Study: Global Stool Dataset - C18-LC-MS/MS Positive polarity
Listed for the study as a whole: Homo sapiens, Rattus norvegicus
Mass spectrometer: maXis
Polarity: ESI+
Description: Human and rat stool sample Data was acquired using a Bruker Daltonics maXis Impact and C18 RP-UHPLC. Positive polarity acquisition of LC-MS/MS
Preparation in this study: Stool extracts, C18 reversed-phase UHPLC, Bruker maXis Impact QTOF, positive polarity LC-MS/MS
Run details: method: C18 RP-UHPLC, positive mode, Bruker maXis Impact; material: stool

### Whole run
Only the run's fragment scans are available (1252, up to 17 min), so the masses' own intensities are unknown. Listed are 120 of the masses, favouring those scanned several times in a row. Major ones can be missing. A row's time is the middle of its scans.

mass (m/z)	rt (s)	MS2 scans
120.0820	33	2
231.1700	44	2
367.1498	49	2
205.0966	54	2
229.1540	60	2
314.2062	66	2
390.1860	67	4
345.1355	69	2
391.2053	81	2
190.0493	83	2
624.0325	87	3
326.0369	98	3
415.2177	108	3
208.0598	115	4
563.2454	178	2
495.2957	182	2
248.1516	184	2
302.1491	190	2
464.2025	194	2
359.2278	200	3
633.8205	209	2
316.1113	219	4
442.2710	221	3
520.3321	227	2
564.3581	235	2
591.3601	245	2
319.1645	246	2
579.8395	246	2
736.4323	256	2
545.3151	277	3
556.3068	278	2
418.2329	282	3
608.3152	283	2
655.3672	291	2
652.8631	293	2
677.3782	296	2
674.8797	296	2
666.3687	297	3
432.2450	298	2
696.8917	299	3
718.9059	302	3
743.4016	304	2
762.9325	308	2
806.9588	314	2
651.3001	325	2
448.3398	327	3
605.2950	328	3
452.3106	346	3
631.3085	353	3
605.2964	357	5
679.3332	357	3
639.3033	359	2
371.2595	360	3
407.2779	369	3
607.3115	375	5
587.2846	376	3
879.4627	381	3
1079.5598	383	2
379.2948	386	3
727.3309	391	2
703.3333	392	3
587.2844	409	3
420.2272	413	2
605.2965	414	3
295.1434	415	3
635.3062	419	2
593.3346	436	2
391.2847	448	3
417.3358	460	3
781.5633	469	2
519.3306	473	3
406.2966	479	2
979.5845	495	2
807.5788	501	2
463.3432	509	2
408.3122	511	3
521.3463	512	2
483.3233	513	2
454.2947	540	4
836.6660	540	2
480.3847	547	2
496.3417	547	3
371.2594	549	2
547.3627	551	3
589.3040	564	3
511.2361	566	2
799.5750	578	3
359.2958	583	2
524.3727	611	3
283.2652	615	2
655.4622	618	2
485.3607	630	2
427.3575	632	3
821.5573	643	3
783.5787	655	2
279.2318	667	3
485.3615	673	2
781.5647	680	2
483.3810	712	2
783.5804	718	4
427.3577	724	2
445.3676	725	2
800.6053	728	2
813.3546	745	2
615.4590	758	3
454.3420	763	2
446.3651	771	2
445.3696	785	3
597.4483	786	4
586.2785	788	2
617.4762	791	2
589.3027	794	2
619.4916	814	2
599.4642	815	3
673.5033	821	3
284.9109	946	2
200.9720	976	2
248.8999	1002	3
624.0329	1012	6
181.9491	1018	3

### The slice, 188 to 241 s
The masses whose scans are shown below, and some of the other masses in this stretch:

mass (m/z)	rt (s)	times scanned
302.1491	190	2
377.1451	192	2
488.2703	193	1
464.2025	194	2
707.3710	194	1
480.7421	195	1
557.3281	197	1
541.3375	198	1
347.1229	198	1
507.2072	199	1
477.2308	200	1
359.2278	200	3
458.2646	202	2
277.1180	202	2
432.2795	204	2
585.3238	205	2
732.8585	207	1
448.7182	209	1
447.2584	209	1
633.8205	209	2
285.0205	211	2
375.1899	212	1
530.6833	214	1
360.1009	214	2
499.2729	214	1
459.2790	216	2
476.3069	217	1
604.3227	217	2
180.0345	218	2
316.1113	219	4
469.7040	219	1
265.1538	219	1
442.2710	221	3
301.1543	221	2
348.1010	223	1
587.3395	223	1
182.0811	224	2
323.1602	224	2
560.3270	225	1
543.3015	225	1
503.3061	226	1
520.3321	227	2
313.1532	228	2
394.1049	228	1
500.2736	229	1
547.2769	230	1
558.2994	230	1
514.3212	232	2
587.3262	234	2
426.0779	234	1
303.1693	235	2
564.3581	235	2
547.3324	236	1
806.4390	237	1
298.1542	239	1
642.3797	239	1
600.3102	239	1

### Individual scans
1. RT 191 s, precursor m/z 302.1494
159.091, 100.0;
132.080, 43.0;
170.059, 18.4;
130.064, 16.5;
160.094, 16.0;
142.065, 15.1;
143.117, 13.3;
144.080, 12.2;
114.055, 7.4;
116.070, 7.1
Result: The ion is C16H20N3O3+. (p = 1.00). Class: Carboxylic acids and derivatives.
Assigned peaks:
- 170.059 C11H8NO+
- 159.091 C10H11N2+
- 144.080 C10H10N+
- 143.117 C7H15N2O+
- 142.065 C10H8N+
- 132.080 C9H10N+
- 130.064 C9H8N+
- 116.070 C5H10NO2+
- 114.055 C5H8NO2+

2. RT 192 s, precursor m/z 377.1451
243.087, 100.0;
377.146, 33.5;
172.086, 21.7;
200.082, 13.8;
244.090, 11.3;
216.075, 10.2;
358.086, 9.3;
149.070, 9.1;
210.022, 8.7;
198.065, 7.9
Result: [M+H]+ of C17H20N4O6: Riboflavin, Cc1cc2nc3c(=O)[nH]c(=O)nc-3n(CC(O)C(O)C(O)CO)c2cc1C. (p = 0.91). Class: Pteridines and derivatives.
Chance of each structure for C17H20N4O6 [M+H]+:
- 91% Riboflavin, Cc1cc2nc3c(=O)[nH]c(=O)nc-3n(CC(O)C(O)C(O)CO)c2cc1C
- 9% none of these
Assigned peaks:
- 377.146 C17H21N4O6+ precursor
- 216.075 C11H10N3O2+
- 200.082 C11H10N3O+
- 198.065 C11H8N3O+
- 172.086 C10H10N3+
- 149.070 C8H9N2O+

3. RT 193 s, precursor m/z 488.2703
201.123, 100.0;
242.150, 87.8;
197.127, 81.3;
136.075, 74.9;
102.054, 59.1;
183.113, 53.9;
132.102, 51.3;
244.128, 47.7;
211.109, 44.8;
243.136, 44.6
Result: C21H38N5O8+; most likely C21H37N5O8 as [M+H]+. No structure assigned. A better scan would help confirm this. (p = 0.89).
Assigned peaks:
- 244.128 C10H18N3O4+
- 242.150 C11H20N3O3+
- 201.123 C9H17N2O3+
- 197.127 C10H17N2O2+
- 183.113 C9H15N2O2+
- 136.075 C8H10NO+
- 132.102 C6H14NO2+
- 102.054 C4H8NO2+

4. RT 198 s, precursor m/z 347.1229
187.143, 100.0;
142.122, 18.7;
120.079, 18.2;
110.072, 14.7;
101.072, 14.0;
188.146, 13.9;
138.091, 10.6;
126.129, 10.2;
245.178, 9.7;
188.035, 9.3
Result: Small ions: 126.129 C8H16N+, 101.072 C4H9N2O+.

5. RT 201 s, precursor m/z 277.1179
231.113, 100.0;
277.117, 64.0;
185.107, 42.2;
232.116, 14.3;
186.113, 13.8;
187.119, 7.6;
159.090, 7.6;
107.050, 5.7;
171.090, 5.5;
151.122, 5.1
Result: C14H17N2O4+; most likely C14H16N2O4 as [M+H]+. No structure assigned. (p = 0.79).
Assigned peaks:
- 277.117 C14H17N2O4+ precursor
- 231.113 C13H15N2O2+ (CH2O2 lost)
- 185.107 C12H13N2+ (C2H4O4 lost)
- 171.090 C11H11N2+
- 159.090 C10H11N2+
- 107.050 C7H7O+

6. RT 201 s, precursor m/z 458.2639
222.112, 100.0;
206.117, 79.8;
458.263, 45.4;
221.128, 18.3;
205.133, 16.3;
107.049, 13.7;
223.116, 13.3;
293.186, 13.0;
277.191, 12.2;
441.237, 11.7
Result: C25H36N3O5+; most likely C25H35N3O5 as [M+H]+. No structure assigned. (p = 0.95). Class: Phenols.
Assigned peaks:
- 458.263 C25H36N3O5+ precursor
- 441.237 C25H33N2O5+ (NH3 lost)
- 293.186 C16H25N2O3+
- 222.112 C12H16NO3+
- 221.128 C12H17N2O2+
- 206.117 C12H16NO2+
- 205.133 C12H17N2O+
- 107.049 C7H7O+

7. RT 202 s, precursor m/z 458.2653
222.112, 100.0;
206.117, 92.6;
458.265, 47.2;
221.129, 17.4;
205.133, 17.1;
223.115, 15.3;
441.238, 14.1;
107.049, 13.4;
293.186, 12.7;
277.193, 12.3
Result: C25H36N3O5+; most likely C25H35N3O5 as [M+H]+. No structure assigned. (p = 0.96). Class: Phenols.
Assigned peaks:
- 458.265 C25H36N3O5+ precursor
- 441.238 C25H33N2O5+ (NH3 lost)
- 293.186 C16H25N2O3+
- 222.112 C12H16NO3+
- 221.129 C12H17N2O2+
- 206.117 C12H16NO2+
- 205.133 C12H17N2O+
- 107.049 C7H7O+

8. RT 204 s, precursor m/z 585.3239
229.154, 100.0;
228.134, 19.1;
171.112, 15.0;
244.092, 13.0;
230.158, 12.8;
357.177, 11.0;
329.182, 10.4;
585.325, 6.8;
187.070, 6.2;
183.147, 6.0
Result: C26H45N6O9+; most likely C26H44N6O9 as [M+H]+. No structure assigned. (p = 0.94). Class: Polypeptides.
Assigned peaks:
- 585.325 C26H45N6O9+ precursor
- 357.177 C15H25N4O6+
- 244.092 C9H14N3O5+
- 229.154 C11H21N2O3+
- 228.134 C10H18N3O3+
- 171.112 C8H15N2O2+

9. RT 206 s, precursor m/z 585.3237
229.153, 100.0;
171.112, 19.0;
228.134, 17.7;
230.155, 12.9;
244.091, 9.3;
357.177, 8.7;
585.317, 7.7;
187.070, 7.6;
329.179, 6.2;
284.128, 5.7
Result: C26H45N6O9+; most likely C26H44N6O9 as [M+H]+. No structure assigned. (p = 0.92). Class: Polypeptides.
Assigned peaks:
- 585.317 C26H45N6O9+ precursor
- 357.177 C15H25N4O6+
- 284.128 C17H18NO3+
- 229.153 C11H21N2O3+
- 228.134 C10H18N3O3+
- 187.070 C7H11N2O4+
- 171.112 C8H15N2O2+

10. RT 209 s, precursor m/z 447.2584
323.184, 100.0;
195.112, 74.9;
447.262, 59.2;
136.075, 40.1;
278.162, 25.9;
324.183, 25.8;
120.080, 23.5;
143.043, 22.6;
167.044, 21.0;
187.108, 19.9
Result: Small ions: 143.043 C5H7N2O3+.

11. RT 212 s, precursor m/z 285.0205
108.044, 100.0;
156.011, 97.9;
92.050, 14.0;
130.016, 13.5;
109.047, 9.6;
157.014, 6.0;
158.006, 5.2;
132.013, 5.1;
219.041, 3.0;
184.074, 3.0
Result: [M+H]+, C10H9ClN4O2S, Nc1ccc(S(=O)(=O)Nc2ccc(Cl)nn2)cc1, Sulfachloropyridazine [level 2] Could also be Sulfaclozine (Nc1ccc(S(=O)(=O)Nc2cncc(Cl)n2)cc1). Class: Benzenoids > Benzene and substituted derivatives.
Assigned peaks:
- 219.041 C10H8ClN4+ (H2O2S lost)
- 156.011 C6H6NO2S+
- 130.016 C4H5ClN3+
- 108.044 C6H6NO+
- 92.050 C6H6N+

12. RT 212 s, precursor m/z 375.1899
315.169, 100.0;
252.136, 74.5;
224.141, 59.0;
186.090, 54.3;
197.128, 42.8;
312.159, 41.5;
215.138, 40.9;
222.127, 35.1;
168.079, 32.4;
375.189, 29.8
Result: Mass differences fit C2H4O2 to 315.169.

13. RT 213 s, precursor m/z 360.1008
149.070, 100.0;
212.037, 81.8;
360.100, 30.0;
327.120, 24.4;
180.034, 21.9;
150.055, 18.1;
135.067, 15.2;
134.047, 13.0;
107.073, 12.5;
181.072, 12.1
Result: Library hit: Omeprazole sulfide 5-carboxylic acid; C17H17N3O4S; [M+H]+; COc1ccc2[nH]c(SCc3ncc(C(=O)O)c(OC)c3C)nc2c1.
Assigned peaks:
- 360.100 C17H18N3O4S+ precursor
- 212.037 C9H10NO3S+
- 180.034 C5H10NO4S+
- 150.055 C8H8NO2+
- 149.070 C8H9N2O+

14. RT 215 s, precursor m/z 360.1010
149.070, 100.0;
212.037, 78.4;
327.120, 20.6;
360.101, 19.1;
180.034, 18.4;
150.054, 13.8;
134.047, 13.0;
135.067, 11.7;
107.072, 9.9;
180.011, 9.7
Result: Omeprazole sulfide 5-carboxylic acid, C17H17N3O4S, [M+H]+, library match (level 2). SMILES COc1ccc2[nH]c(SCc3ncc(C(=O)O)c(OC)c3C)nc2c1.
Assigned peaks:
- 360.101 C17H18N3O4S+ precursor
- 212.037 C9H10NO3S+
- 180.034 C5H10NO4S+
- 150.054 C8H8NO2+
- 149.070 C8H9N2O+

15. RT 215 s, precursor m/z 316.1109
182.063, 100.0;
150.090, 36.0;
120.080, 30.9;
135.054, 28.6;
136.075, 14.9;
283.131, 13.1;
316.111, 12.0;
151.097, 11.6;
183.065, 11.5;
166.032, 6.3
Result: [M+H]+ of C16H17N3O2S, probably 5-O-Desmethyl Omeprazole Sulfide, COc1c(C)cnc(CSc2nc3ccc(O)cc3[nH]2)c1C. (p = 0.76). Class: Benzimidazoles.
Chance of each structure for C16H17N3O2S [M+H]+:
- 76% 5-O-Desmethyl Omeprazole Sulfide, COc1c(C)cnc(CSc2nc3ccc(O)cc3[nH]2)c1C
- 24% none of these
Assigned peaks:
- 316.111 C16H18N3O2S+ precursor
- 182.063 C9H12NOS+
- 166.032 C8H8NOS+
- 150.090 C9H12NO+
- 136.075 C8H10NO+
- 135.054 C7H7N2O+
- 120.080 C8H10N+

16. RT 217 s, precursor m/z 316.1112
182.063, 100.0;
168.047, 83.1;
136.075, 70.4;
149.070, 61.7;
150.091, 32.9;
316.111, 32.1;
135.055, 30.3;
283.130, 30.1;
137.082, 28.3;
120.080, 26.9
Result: C16H18N3O2S+; most likely C16H17N3O2S as [M+H]+. No structure assigned. (p = 0.98). Class: Benzimidazoles.
Chance of each structure for C16H17N3O2S [M+H]+:
- 48% 5-O-Desmethyl Omeprazole Sulfide, COc1c(C)cnc(CSc2nc3ccc(O)cc3[nH]2)c1C
- 8% Omeprazole 4-desmethylthioether, COc1ccc2nc(SCc3[nH]cc(C)c(=O)c3C)[nH]c2c1
- 44% none of these
Assigned peaks:
- 316.111 C16H18N3O2S+ precursor
- 182.063 C9H12NOS+
- 168.047 C8H10NOS+
- 150.091 C9H12NO+
- 149.070 C8H9N2O+
- 136.075 C8H10NO+
- 135.055 C7H7N2O+
- 120.080 C8H10N+

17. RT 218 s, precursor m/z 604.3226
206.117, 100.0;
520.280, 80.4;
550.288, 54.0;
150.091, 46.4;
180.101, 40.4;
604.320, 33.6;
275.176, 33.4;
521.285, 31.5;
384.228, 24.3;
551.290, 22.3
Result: Mass differences fit 3 H2O to 550.288.

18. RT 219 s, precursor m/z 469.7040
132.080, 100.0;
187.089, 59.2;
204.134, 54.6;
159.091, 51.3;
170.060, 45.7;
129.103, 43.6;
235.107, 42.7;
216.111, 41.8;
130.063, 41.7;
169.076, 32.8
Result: Unknown.

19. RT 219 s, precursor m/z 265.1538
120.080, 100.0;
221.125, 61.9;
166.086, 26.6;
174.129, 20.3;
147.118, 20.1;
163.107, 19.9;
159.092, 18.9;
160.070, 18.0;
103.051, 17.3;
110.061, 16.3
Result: C14H21N2O3+; most likely C14H20N2O3 as [M+H]+. No structure assigned. A better scan would help confirm this. (p = 0.77).
Chance of each structure for C14H20N2O3 [M+H]+:
- 16% 2-(5-aminopentanoylamino)-3-phenylpropanoic acid, NCCCCC(=O)NC(Cc1ccccc1)C(=O)O
- 84% none of these
Assigned peaks:
- 174.129 C12H16N+ (C2H5NO3 lost)
- 166.086 C9H12NO2+ (C5H9NO lost)
- 163.107 C6H15N2O3+
- 159.092 C10H11N2+
- 147.118 C11H15+
- 120.080 C8H10N+
- 110.061 C6H8NO+
- 103.051 C3H7N2O2+

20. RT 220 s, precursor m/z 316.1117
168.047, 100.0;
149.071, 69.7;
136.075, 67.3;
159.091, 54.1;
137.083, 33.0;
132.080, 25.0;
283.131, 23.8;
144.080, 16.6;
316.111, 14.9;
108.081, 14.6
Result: Level 3: C16H17N3O2S | [M+H]+ | Omeprazole 4-desmethylthioether or isomer | n1cc(C)c(O)c(C)c1CSc1nc2cc(OC)ccc2[nH]1. (Organoheterocyclic compounds > Benzimidazoles).
Assigned peaks:
- 316.111 C16H18N3O2S+ precursor
- 168.047 C8H10NOS+
- 149.071 C8H9N2O+
- 136.075 C8H10NO+
- 108.081 C7H10N+

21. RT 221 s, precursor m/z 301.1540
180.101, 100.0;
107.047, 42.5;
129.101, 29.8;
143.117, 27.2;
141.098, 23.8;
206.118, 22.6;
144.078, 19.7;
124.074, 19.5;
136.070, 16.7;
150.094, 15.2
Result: Best ion formula, uncertain: C17H21N2O3+. A better scan would help confirm this. (p = 0.70).
Assigned peaks:
- 206.118 C12H16NO2+ (C5H5NO lost)
- 180.101 C10H14NO2+
- 143.117 C7H15N2O+
- 129.101 C6H13N2O+
- 124.074 C7H10NO+
- 107.047 C7H7O+

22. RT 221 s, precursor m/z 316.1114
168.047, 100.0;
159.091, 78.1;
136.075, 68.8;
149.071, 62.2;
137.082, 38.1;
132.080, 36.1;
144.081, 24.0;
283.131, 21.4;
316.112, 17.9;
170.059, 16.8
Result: [M+H]+ of C16H17N3O2S. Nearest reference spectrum Omeprazole 4-desmethylthioether, COc1ccc2[nH]c(SCc3ncc(C)c(O)c3C)nc2c1; the fit is partial, so an isomer is as likely. Class: Benzimidazoles.
Assigned peaks:
- 316.112 C16H18N3O2S+ precursor
- 168.047 C8H10NOS+
- 149.071 C8H9N2O+
- 136.075 C8H10NO+

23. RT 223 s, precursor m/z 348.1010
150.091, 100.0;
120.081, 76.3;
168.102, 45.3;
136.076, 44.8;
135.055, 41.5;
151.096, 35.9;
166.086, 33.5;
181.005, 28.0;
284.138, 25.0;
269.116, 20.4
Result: Tentatively COc1c(C)cnc(CS(=O)(=O)c2nc3ccc(O)cc3[nH]2)c1C (C16H17N3O4S, [M+H]+). (p = 0.52). Class: Benzimidazoles.
Chance of each structure for C16H17N3O4S [M+H]+:
- 52% COc1c(C)cnc(CS(=O)(=O)c2nc3ccc(O)cc3[nH]2)c1C
- 48% none of these
Assigned peaks:
- 284.138 C16H18N3O2+ (O2S lost)
- 181.005 C7H5N2O2S+
- 168.102 C9H14NO2+
- 166.086 C9H12NO2+
- 150.091 C9H12NO+
- 136.076 C8H10NO+
- 135.055 C7H7N2O+
- 120.081 C8H10N+

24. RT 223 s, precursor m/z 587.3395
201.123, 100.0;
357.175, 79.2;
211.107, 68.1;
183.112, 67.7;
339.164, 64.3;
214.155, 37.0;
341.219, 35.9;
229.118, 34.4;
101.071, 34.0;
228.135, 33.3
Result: C26H47N6O9+; most likely C26H46N6O9 as [M+H]+. No structure assigned. (p = 0.96). Class: Carboxylic acids and derivatives.
Assigned peaks:
- 228.135 C10H18N3O3+
- 214.155 C10H20N3O2+
- 211.107 C10H15N2O3+
- 201.123 C9H17N2O3+
- 183.112 C9H15N2O2+
- 101.071 C4H9N2O+

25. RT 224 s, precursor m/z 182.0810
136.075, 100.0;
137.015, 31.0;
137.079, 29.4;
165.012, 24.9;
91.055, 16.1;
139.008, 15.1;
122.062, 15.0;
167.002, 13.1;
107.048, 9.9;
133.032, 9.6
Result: C9H12NO3+; most likely C9H11NO3 as [M+H]+. No structure assigned. Some main peaks are unassigned, so the spectrum may be mixed.

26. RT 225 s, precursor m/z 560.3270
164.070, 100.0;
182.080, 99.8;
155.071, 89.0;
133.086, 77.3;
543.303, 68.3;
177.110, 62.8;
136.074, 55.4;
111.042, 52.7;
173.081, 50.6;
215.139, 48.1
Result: Best ion formula, uncertain: C24H50NO13+. A better scan would help confirm this. (p = 0.78).
Assigned peaks:
- 543.303 C24H47O13+ (NH3 lost)
- 182.080 C9H12NO3+
- 177.110 C8H17O4+
- 173.081 C8H13O4+
- 164.070 C9H10NO2+
- 155.071 C8H11O3+
- 133.086 C6H13O3+
- 111.042 C6H7O2+

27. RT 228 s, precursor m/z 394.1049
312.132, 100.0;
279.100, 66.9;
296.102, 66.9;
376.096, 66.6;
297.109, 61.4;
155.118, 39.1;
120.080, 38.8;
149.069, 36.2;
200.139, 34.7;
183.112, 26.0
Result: Ranked ion formulas (unconfirmed): C18H18F2N3O3S+ 0.50.

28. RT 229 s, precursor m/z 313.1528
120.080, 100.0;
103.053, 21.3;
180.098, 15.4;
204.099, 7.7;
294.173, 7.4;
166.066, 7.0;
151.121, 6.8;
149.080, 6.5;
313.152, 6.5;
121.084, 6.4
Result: C18H21N2O3+; most likely C18H20N2O3 as [M+H]+. No structure assigned. A better scan would help confirm this. (p = 0.87).
Assigned peaks:
- 313.152 C18H21N2O3+ precursor
- 204.099 C12H14NO2+
- 166.066 C12H8N+
- 151.121 C9H15N2+
- 120.080 C8H10N+
- 103.053 C8H7+

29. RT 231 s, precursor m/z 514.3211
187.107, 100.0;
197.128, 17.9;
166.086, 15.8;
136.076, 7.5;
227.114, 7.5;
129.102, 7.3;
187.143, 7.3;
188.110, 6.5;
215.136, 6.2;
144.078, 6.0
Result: Best ion formula, uncertain: C24H44N5O7+. A better scan would help confirm this. (p = 0.76).
Assigned peaks:
- 197.128 C10H17N2O2+
- 187.143 C9H19N2O2+
- 187.107 C8H15N2O3+
- 166.086 C9H12NO2+
- 144.078 C5H10N3O2+
- 136.076 C8H10NO+
- 129.102 C6H13N2O+

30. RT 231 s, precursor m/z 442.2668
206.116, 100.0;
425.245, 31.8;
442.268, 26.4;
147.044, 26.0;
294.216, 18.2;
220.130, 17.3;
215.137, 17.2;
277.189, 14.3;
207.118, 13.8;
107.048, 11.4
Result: Best ion formula, uncertain: C25H36N3O4+. A better scan would help confirm this. (p = 0.81).
Chance of each structure for C25H35N3O4 [M+H]+:
- 8% NCCCCN(CCCNC(=O)CCc1ccc(O)cc1)C(=O)CCc1ccc(O)cc1 (in silico)
- 3% O=C(CCc1ccc(O)cc1)NCCCCNCCCNC(=O)CCc1ccc(O)cc1 (in silico)
- 89% none of these
Assigned peaks:
- 442.268 C25H36N3O4+ precursor
- 425.245 C25H33N2O4+ (NH3 lost)
- 294.216 C16H28N3O2+
- 277.189 C16H25N2O2+
- 215.137 C10H19N2O3+
- 206.116 C12H16NO2+
- 147.044 C9H7O2+

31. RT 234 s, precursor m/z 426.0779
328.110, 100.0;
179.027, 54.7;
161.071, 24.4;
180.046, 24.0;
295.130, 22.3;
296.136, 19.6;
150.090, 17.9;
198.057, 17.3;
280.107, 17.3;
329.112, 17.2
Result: C17H20N3O6S2+; most likely C17H19N3O6S2 as [M+H]+. No structure assigned. (p = 0.92). Class: Benzimidazoles.
Assigned peaks:
- 328.110 C17H18N3O2S+ (H2O4S lost)
- 295.130 C14H19N2O5+
- 280.107 C16H14N3O2+
- 180.046 C9H10NOS+
- 179.027 C8H7N2OS+
- 161.071 C9H9N2O+
- 150.090 C9H12NO+

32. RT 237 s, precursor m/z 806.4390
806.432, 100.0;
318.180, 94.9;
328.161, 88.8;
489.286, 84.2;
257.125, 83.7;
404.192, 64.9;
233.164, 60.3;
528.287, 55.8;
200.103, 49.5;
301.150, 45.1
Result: Best ion formula, uncertain: C37H60N9O11+. A better scan would help confirm this. (p = 0.67).
Assigned peaks:
- 806.432 C37H60N9O11+ precursor
- 233.164 C14H21N2O+
- 200.103 C8H14N3O3+

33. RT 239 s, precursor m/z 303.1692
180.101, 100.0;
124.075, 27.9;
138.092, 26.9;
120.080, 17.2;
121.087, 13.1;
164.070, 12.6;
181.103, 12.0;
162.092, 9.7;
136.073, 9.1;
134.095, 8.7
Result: C17H23N2O3+; most likely C17H22N2O3 as [M+H]+. No structure assigned. A better scan would help confirm this. (p = 0.73).
Assigned peaks:
- 180.101 C10H14NO2+
- 164.070 C9H10NO2+
- 162.092 C10H12NO+
- 138.092 C8H12NO+
- 134.095 C9H12N+
- 124.075 C7H10NO+
- 121.087 C5H13O3+
- 120.080 C8H10N+

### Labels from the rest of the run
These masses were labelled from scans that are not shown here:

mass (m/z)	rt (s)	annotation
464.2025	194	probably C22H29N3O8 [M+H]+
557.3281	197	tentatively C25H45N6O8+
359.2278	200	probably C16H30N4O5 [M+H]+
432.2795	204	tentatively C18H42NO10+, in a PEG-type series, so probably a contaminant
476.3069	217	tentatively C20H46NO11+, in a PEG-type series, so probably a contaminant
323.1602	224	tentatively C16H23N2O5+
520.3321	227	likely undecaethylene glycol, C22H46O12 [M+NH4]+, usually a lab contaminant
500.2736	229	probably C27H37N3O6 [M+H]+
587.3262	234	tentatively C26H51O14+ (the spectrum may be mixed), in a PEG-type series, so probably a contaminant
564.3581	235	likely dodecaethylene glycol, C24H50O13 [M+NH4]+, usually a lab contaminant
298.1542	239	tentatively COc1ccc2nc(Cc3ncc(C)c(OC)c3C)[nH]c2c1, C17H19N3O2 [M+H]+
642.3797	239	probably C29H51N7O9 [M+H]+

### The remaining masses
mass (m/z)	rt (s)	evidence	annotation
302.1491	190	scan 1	C16H20N3O3+
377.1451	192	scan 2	Riboflavin, C17H20N4O6 [M+H]+
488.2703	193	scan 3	probably C21H37N5O8 [M+H]+
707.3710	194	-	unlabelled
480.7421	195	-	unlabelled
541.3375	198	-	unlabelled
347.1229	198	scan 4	unlabelled
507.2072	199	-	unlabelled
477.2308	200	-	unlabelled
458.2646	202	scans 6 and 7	probably C25H35N3O5 [M+H]+
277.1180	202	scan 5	probably C14H16N2O4 [M+H]+
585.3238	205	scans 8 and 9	probably C26H44N6O9 [M+H]+
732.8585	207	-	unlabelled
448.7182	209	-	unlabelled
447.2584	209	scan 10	unlabelled
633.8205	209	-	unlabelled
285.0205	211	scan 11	putatively Sulfachloropyridazine or an isomer, C10H9ClN4O2S [M+H]+, often an added standard
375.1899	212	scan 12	unlabelled
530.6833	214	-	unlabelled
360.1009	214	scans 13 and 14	putatively Omeprazole sulfide 5-carboxylic acid, C17H17N3O4S [M+H]+
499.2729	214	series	likely an ethoxylated polymer, one of a series with steps of C2H4O
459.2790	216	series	likely an ethoxylated polymer, one of a series with steps of C2H4O
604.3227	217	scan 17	unlabelled
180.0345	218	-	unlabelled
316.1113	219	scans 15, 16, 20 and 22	likely 5-O-Desmethyl Omeprazole Sulfide, C16H17N3O2S [M+H]+
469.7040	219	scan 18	unlabelled
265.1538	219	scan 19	probably C14H20N2O3 [M+H]+
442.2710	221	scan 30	tentatively C25H36N3O4+
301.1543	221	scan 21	tentatively C17H21N2O3+
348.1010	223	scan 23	tentatively COc1c(C)cnc(CS(=O)(=O)c2nc3ccc(O)cc3[nH]2)c1C, C16H17N3O4S [M+H]+
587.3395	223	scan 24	probably C26H46N6O9 [M+H]+
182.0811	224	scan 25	probably C9H11NO3 [M+H]+ (the spectrum may be mixed)
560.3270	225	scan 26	tentatively C24H50NO13+
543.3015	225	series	likely an ethoxylated polymer, one of a series with steps of C2H4O
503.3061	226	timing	probably [M+H]+ of the molecule that gives 520.3321 (likely undecaethylene glycol), usually a lab contaminant
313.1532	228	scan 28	probably C18H20N2O3 [M+H]+
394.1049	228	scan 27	unlabelled
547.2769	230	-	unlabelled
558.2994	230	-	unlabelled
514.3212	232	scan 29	tentatively C24H44N5O7+
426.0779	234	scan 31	probably C17H19N3O6S2 [M+H]+
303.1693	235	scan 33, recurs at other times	probably C17H22N2O3 [M+H]+ (perhaps background, or a peak's tail)
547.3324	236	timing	probably [M+H]+ of the molecule that gives 564.3581 (likely dodecaethylene glycol), usually a lab contaminant
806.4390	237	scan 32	tentatively C37H60N9O11+
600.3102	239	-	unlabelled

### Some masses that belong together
- At 227 s, 2 masses probably come from one molecule, likely undecaethylene glycol (C22H46O12), usually a lab contaminant: 520.3321 [M+NH4]+ and 503.3061 [M+H]+.
- At 235 s, 2 masses probably come from one molecule, likely dodecaethylene glycol (C24H50O13), usually a lab contaminant: 564.3581 [M+NH4]+ and 547.3324 [M+H]+.